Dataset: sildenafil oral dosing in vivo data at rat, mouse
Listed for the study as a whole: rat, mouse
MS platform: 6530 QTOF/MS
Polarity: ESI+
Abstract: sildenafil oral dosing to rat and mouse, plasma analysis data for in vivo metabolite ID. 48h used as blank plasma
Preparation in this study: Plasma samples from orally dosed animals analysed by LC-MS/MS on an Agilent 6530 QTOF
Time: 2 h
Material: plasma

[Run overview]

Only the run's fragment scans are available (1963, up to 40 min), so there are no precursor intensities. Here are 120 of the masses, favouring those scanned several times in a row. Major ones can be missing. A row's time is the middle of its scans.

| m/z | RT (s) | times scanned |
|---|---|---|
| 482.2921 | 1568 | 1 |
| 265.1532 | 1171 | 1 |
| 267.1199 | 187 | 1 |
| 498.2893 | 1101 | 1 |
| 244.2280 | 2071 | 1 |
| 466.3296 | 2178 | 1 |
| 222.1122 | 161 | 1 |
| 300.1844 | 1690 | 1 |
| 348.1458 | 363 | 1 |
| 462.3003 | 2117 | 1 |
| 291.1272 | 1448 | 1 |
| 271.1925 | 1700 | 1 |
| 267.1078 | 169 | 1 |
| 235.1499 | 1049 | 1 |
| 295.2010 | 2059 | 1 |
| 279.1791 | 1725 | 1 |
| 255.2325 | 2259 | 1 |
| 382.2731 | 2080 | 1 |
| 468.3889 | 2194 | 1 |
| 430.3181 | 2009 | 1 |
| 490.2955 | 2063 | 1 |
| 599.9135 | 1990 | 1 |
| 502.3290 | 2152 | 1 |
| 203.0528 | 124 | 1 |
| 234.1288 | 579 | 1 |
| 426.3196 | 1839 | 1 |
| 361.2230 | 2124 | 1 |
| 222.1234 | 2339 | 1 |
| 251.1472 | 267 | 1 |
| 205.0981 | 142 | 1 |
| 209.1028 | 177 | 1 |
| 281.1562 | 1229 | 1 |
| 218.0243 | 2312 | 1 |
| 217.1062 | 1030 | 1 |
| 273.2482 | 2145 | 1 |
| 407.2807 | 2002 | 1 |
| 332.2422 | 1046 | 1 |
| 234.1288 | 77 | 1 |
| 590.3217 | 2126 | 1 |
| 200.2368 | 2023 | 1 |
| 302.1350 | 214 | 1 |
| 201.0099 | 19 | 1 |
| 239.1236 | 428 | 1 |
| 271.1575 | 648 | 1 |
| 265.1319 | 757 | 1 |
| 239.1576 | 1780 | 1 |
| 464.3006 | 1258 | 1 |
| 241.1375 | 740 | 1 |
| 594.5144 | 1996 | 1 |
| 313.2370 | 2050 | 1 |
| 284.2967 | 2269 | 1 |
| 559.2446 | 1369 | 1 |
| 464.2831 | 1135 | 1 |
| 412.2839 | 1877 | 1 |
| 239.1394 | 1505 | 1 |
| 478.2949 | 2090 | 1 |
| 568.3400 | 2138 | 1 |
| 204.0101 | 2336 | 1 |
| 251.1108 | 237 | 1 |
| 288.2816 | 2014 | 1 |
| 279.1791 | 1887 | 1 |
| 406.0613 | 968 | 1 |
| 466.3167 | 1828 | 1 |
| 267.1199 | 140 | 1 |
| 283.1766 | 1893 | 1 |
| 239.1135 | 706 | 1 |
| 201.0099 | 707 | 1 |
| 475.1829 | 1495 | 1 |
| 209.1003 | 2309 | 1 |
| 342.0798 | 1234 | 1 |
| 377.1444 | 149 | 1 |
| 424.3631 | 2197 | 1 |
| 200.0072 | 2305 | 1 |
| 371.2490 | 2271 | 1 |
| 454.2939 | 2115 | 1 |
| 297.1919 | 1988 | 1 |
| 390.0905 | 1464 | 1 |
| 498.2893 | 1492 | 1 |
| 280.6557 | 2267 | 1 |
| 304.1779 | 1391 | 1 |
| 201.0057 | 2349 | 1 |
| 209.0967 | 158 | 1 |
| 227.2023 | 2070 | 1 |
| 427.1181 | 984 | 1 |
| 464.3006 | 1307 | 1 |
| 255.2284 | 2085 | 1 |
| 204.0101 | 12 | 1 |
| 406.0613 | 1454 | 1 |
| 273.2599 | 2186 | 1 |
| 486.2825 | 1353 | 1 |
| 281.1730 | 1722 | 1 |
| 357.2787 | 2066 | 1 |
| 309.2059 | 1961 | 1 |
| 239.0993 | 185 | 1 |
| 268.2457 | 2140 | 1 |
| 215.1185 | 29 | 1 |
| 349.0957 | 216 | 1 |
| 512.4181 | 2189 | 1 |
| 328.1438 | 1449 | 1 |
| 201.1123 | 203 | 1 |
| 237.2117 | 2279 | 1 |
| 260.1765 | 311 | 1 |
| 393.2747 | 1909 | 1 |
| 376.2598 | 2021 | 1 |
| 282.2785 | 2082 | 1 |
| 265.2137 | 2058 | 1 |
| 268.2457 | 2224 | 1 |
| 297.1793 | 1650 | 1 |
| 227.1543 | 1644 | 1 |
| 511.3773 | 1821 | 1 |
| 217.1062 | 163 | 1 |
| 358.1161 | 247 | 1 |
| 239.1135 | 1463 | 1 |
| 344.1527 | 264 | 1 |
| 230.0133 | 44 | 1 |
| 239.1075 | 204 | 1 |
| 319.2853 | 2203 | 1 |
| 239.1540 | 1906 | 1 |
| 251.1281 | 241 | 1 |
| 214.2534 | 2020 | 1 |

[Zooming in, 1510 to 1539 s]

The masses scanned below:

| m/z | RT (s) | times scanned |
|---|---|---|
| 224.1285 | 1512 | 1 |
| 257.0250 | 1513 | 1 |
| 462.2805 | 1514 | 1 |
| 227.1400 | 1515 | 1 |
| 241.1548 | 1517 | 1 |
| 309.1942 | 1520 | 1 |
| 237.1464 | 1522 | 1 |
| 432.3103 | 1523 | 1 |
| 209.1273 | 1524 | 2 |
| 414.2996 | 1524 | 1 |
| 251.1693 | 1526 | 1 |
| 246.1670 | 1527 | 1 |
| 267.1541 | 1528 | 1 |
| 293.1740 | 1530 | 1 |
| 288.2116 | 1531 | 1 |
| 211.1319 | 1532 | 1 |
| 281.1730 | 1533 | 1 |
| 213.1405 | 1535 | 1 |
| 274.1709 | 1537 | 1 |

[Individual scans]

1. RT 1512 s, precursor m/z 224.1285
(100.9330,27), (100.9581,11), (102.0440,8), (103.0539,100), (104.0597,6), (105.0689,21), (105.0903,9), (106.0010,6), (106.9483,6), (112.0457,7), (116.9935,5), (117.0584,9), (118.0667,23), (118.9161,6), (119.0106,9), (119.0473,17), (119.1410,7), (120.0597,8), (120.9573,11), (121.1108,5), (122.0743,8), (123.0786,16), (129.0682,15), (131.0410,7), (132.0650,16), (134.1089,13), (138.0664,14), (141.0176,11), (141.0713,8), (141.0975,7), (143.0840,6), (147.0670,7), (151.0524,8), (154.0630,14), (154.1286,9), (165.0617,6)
Tentative composition C12H18NO3+. Estimated probability 0.79.
Peaks: 103.0539 = C8H7+; 105.0689 = C8H9+; 105.0903 = C5H13O2+; 132.0650 = C5H10NO3+ loss of C7H8; 134.1089 = C10H14+•; 154.0630 = C8H10O3+•

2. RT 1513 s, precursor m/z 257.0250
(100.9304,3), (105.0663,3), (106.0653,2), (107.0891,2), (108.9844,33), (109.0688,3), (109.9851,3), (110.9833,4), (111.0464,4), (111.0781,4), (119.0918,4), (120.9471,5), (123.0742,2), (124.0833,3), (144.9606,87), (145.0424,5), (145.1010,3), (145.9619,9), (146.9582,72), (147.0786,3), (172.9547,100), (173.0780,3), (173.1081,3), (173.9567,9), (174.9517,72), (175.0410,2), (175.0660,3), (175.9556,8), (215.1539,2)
Reads as inorganic or metal-containing ion. Estimated probability 0.80.

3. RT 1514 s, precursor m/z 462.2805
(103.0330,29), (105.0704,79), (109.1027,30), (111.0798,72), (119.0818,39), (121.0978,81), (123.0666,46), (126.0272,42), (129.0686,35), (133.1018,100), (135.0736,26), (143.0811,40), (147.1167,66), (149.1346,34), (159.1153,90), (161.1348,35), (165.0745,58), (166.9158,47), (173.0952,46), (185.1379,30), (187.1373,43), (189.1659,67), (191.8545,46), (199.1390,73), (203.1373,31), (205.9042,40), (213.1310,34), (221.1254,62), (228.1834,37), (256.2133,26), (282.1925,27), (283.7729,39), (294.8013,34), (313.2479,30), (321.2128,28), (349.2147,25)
Small ions: 147.1167 C11H15+, 143.0811 C6H11N2O2+, 133.1018 C10H13+, 105.0704 C8H9+. No formula scored well. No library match.

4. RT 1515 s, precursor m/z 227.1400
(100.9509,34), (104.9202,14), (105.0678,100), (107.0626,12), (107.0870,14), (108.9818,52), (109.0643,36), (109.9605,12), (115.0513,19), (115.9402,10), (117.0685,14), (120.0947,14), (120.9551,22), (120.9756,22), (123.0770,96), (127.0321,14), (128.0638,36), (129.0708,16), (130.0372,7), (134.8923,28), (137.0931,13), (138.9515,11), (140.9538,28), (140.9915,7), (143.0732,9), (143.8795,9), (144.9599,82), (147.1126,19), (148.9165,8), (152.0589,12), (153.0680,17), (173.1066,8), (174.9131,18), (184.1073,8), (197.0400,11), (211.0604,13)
Small ions: 147.1126 C6H15N2O2+. No formula scored well. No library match.

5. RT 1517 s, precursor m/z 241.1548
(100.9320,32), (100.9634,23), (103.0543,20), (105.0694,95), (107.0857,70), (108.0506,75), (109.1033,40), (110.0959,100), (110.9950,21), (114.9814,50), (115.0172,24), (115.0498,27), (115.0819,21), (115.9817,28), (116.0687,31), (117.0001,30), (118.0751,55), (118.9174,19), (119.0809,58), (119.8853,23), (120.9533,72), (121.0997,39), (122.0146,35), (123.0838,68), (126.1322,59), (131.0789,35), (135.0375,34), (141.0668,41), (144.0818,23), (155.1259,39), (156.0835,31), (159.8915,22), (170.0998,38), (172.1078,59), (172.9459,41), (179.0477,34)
Tentative composition C12H21N2O3+. This scan alone may not settle the call. Much of the strong signal is not assigned to this ion.

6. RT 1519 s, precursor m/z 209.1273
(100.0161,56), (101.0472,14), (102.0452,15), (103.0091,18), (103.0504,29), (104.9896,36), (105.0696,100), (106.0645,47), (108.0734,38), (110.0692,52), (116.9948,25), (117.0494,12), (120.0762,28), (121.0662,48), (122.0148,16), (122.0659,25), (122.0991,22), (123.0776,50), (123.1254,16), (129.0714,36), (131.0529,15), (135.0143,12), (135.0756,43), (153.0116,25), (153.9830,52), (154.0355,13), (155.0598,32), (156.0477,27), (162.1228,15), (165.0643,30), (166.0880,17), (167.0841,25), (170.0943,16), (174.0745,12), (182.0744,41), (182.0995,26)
The ion at 105.0696 would be the monomer if this is a proton-bound dimer. Precursor loses C3H2O3 to 123.1254. Small ions: 106.0645 C7H8N+, 105.0696 C8H9+. No formula scored well. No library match.

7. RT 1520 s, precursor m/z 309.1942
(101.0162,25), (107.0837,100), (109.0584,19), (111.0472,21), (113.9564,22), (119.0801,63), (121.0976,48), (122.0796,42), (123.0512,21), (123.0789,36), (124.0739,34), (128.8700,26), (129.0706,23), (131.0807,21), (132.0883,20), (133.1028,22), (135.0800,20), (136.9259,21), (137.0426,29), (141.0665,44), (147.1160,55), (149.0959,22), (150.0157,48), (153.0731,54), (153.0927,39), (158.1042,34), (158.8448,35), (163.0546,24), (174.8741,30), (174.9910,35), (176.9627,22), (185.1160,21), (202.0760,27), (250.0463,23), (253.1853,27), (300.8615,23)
Small ions: 131.0807 C5H11N2O2+, 129.0706 C10H9+. No formula scored well. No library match.

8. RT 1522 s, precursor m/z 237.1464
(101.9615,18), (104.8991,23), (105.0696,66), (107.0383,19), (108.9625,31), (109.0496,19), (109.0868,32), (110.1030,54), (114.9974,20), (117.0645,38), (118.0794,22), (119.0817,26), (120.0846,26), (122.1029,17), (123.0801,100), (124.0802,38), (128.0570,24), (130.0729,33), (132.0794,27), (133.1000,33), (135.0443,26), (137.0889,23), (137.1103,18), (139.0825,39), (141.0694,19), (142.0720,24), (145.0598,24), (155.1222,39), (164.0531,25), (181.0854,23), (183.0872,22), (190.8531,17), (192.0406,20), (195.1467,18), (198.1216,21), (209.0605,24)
Small ions: 105.0696 C8H9+. No formula scored well. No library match.

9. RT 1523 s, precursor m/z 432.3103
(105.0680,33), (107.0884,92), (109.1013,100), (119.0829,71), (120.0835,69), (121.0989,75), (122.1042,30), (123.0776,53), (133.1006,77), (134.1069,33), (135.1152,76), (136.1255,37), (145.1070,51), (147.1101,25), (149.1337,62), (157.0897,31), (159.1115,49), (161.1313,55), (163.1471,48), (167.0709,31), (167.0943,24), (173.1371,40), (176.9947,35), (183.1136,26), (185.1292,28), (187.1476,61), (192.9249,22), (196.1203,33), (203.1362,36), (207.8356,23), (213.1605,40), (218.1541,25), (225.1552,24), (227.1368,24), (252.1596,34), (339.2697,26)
Tentative composition C26H42NO4+. Much of the strong signal is not assigned to this ion.

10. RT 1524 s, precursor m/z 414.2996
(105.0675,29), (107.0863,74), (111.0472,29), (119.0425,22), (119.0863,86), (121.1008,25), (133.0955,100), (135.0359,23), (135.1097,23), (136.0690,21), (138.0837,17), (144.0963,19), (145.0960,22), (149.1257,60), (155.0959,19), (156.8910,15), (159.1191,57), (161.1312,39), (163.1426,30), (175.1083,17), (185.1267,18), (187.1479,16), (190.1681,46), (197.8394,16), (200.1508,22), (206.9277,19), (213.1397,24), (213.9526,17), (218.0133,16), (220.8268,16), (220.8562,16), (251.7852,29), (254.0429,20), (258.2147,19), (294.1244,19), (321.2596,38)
Small ions: 121.1008 C9H13+, 119.0863 C9H11+, 107.0863 C8H11+. No formula scored well. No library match.

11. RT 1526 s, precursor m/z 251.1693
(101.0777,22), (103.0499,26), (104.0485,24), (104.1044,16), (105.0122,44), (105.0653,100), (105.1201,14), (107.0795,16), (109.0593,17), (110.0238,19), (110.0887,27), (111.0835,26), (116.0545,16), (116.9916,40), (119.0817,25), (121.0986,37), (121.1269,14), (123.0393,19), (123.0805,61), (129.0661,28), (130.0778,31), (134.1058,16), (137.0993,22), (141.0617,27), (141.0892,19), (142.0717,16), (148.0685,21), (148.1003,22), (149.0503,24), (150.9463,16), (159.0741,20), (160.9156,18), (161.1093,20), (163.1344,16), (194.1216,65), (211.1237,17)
Small ions: 105.0653 C3H9N2O2+, 103.0499 C3H7N2O2+. No formula scored well. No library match.

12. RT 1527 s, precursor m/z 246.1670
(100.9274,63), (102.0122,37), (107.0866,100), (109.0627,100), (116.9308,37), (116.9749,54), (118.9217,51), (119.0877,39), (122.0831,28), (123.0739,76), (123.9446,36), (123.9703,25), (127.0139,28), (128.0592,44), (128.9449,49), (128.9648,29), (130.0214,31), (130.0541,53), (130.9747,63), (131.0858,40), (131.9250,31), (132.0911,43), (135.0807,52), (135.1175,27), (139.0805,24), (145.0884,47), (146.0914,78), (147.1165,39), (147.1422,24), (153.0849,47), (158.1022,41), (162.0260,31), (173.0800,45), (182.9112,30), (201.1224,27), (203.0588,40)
No formula scored well. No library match.

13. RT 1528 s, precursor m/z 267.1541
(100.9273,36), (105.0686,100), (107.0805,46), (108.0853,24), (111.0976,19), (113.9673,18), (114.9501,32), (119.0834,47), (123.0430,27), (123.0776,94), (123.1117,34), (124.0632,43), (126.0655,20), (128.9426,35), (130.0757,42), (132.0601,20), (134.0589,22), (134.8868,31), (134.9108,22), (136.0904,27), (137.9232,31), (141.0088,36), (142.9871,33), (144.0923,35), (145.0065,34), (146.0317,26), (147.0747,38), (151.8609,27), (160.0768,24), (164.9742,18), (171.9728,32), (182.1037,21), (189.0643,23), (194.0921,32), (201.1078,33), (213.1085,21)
Small ions: 126.0655 C5H8N3O+, 107.0805 C3H11N2O2+. No formula scored well. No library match.

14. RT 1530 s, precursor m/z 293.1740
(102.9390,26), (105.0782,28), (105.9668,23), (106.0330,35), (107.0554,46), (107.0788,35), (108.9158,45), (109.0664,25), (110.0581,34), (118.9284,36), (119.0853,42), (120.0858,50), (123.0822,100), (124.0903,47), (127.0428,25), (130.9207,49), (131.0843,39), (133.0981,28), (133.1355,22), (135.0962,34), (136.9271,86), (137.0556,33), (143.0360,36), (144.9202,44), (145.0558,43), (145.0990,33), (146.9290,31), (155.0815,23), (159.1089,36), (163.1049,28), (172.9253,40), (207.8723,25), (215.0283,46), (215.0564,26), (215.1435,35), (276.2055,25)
Small ions: 119.0853 C9H11+. No formula scored well. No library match.

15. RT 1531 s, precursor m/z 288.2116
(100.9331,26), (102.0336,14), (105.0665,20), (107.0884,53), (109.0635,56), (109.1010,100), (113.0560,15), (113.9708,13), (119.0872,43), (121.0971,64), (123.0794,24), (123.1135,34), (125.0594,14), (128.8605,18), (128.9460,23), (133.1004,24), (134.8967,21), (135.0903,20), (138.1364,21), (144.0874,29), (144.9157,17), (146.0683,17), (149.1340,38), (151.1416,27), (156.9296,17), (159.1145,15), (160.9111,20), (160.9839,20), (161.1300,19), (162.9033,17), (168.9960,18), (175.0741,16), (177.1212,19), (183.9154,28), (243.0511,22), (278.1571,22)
Small ions: 109.1010 C8H13+. No formula scored well. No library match.

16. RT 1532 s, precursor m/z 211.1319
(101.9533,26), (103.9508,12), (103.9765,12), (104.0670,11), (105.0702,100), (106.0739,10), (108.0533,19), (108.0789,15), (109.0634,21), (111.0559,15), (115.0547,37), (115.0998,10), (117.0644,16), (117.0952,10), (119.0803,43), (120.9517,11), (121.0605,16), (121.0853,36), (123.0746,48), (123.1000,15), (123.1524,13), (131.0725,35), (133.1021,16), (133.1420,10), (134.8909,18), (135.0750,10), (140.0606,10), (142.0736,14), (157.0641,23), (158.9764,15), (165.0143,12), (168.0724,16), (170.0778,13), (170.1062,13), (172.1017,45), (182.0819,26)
Small ions: 133.1021 C10H13+, 121.0853 C5H13O3+, 105.0702 C8H9+. No formula scored well. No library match.

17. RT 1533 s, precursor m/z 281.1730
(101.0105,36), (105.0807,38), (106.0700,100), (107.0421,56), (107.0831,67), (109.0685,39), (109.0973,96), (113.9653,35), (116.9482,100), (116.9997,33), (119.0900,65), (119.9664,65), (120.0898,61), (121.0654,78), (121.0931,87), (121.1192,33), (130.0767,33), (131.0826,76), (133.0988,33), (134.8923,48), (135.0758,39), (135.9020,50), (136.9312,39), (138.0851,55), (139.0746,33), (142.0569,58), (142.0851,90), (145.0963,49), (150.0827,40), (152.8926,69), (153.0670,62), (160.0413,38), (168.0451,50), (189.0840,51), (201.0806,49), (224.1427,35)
Tentative composition C14H26NaO4+. This spectrum alone may not be enough to confirm it. Much of the strong signal is not assigned to this ion.

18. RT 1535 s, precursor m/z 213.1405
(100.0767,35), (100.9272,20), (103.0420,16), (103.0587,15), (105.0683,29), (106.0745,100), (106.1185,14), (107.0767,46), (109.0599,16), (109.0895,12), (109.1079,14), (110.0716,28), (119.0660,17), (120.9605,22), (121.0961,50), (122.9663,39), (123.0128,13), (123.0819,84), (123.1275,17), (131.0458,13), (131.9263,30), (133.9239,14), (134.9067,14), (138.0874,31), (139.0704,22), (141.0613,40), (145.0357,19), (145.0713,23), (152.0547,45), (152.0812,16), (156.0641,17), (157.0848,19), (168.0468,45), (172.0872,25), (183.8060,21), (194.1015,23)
No formula scored well. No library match.

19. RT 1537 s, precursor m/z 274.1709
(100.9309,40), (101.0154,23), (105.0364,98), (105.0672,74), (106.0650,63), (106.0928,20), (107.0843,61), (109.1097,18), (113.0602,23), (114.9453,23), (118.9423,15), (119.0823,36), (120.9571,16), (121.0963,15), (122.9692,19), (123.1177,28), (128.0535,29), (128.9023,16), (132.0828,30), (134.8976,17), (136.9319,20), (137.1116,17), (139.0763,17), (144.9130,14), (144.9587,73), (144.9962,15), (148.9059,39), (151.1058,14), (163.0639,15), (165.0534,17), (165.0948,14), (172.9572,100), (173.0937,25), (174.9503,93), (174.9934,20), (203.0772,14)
Small ions: 123.1177 C9H15+. No formula scored well. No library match.

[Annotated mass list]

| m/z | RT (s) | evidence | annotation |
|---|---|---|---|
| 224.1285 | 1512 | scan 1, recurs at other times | tentatively C12H18NO3+ (perhaps background, or a peak's tail) |
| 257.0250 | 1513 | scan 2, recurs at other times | probably an inorganic or metal-containing ion (perhaps background, or a peak's tail) |
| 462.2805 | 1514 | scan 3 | not assigned |
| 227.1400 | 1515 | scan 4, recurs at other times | not assigned (perhaps background, or a peak's tail) |
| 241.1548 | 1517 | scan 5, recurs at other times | tentatively C12H21N2O3+ (the spectrum may be mixed) (perhaps background, or a peak's tail) |
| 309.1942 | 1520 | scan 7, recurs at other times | not assigned (perhaps background, or a peak's tail) |
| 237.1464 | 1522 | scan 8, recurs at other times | not assigned (perhaps background, or a peak's tail) |
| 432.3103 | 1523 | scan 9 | tentatively C26H42NO4+ (the spectrum may be mixed) |
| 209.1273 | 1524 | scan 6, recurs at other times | not assigned (perhaps background, or a peak's tail) |
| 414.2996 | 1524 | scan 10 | not assigned |
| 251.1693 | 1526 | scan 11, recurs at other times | not assigned (perhaps background, or a peak's tail) |
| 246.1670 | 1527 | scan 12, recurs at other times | not assigned (perhaps background, or a peak's tail) |
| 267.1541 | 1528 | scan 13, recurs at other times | not assigned (perhaps background, or a peak's tail) |
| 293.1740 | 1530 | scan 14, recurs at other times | not assigned (perhaps background, or a peak's tail) |
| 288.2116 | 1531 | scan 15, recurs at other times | not assigned (perhaps background, or a peak's tail) |
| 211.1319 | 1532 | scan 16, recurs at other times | not assigned (perhaps background, or a peak's tail) |
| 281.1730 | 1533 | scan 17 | tentatively C14H26NaO4+ (the spectrum may be mixed) |
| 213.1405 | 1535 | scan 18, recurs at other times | not assigned (perhaps background, or a peak's tail) |
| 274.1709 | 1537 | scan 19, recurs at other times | not assigned (perhaps background, or a peak's tail) |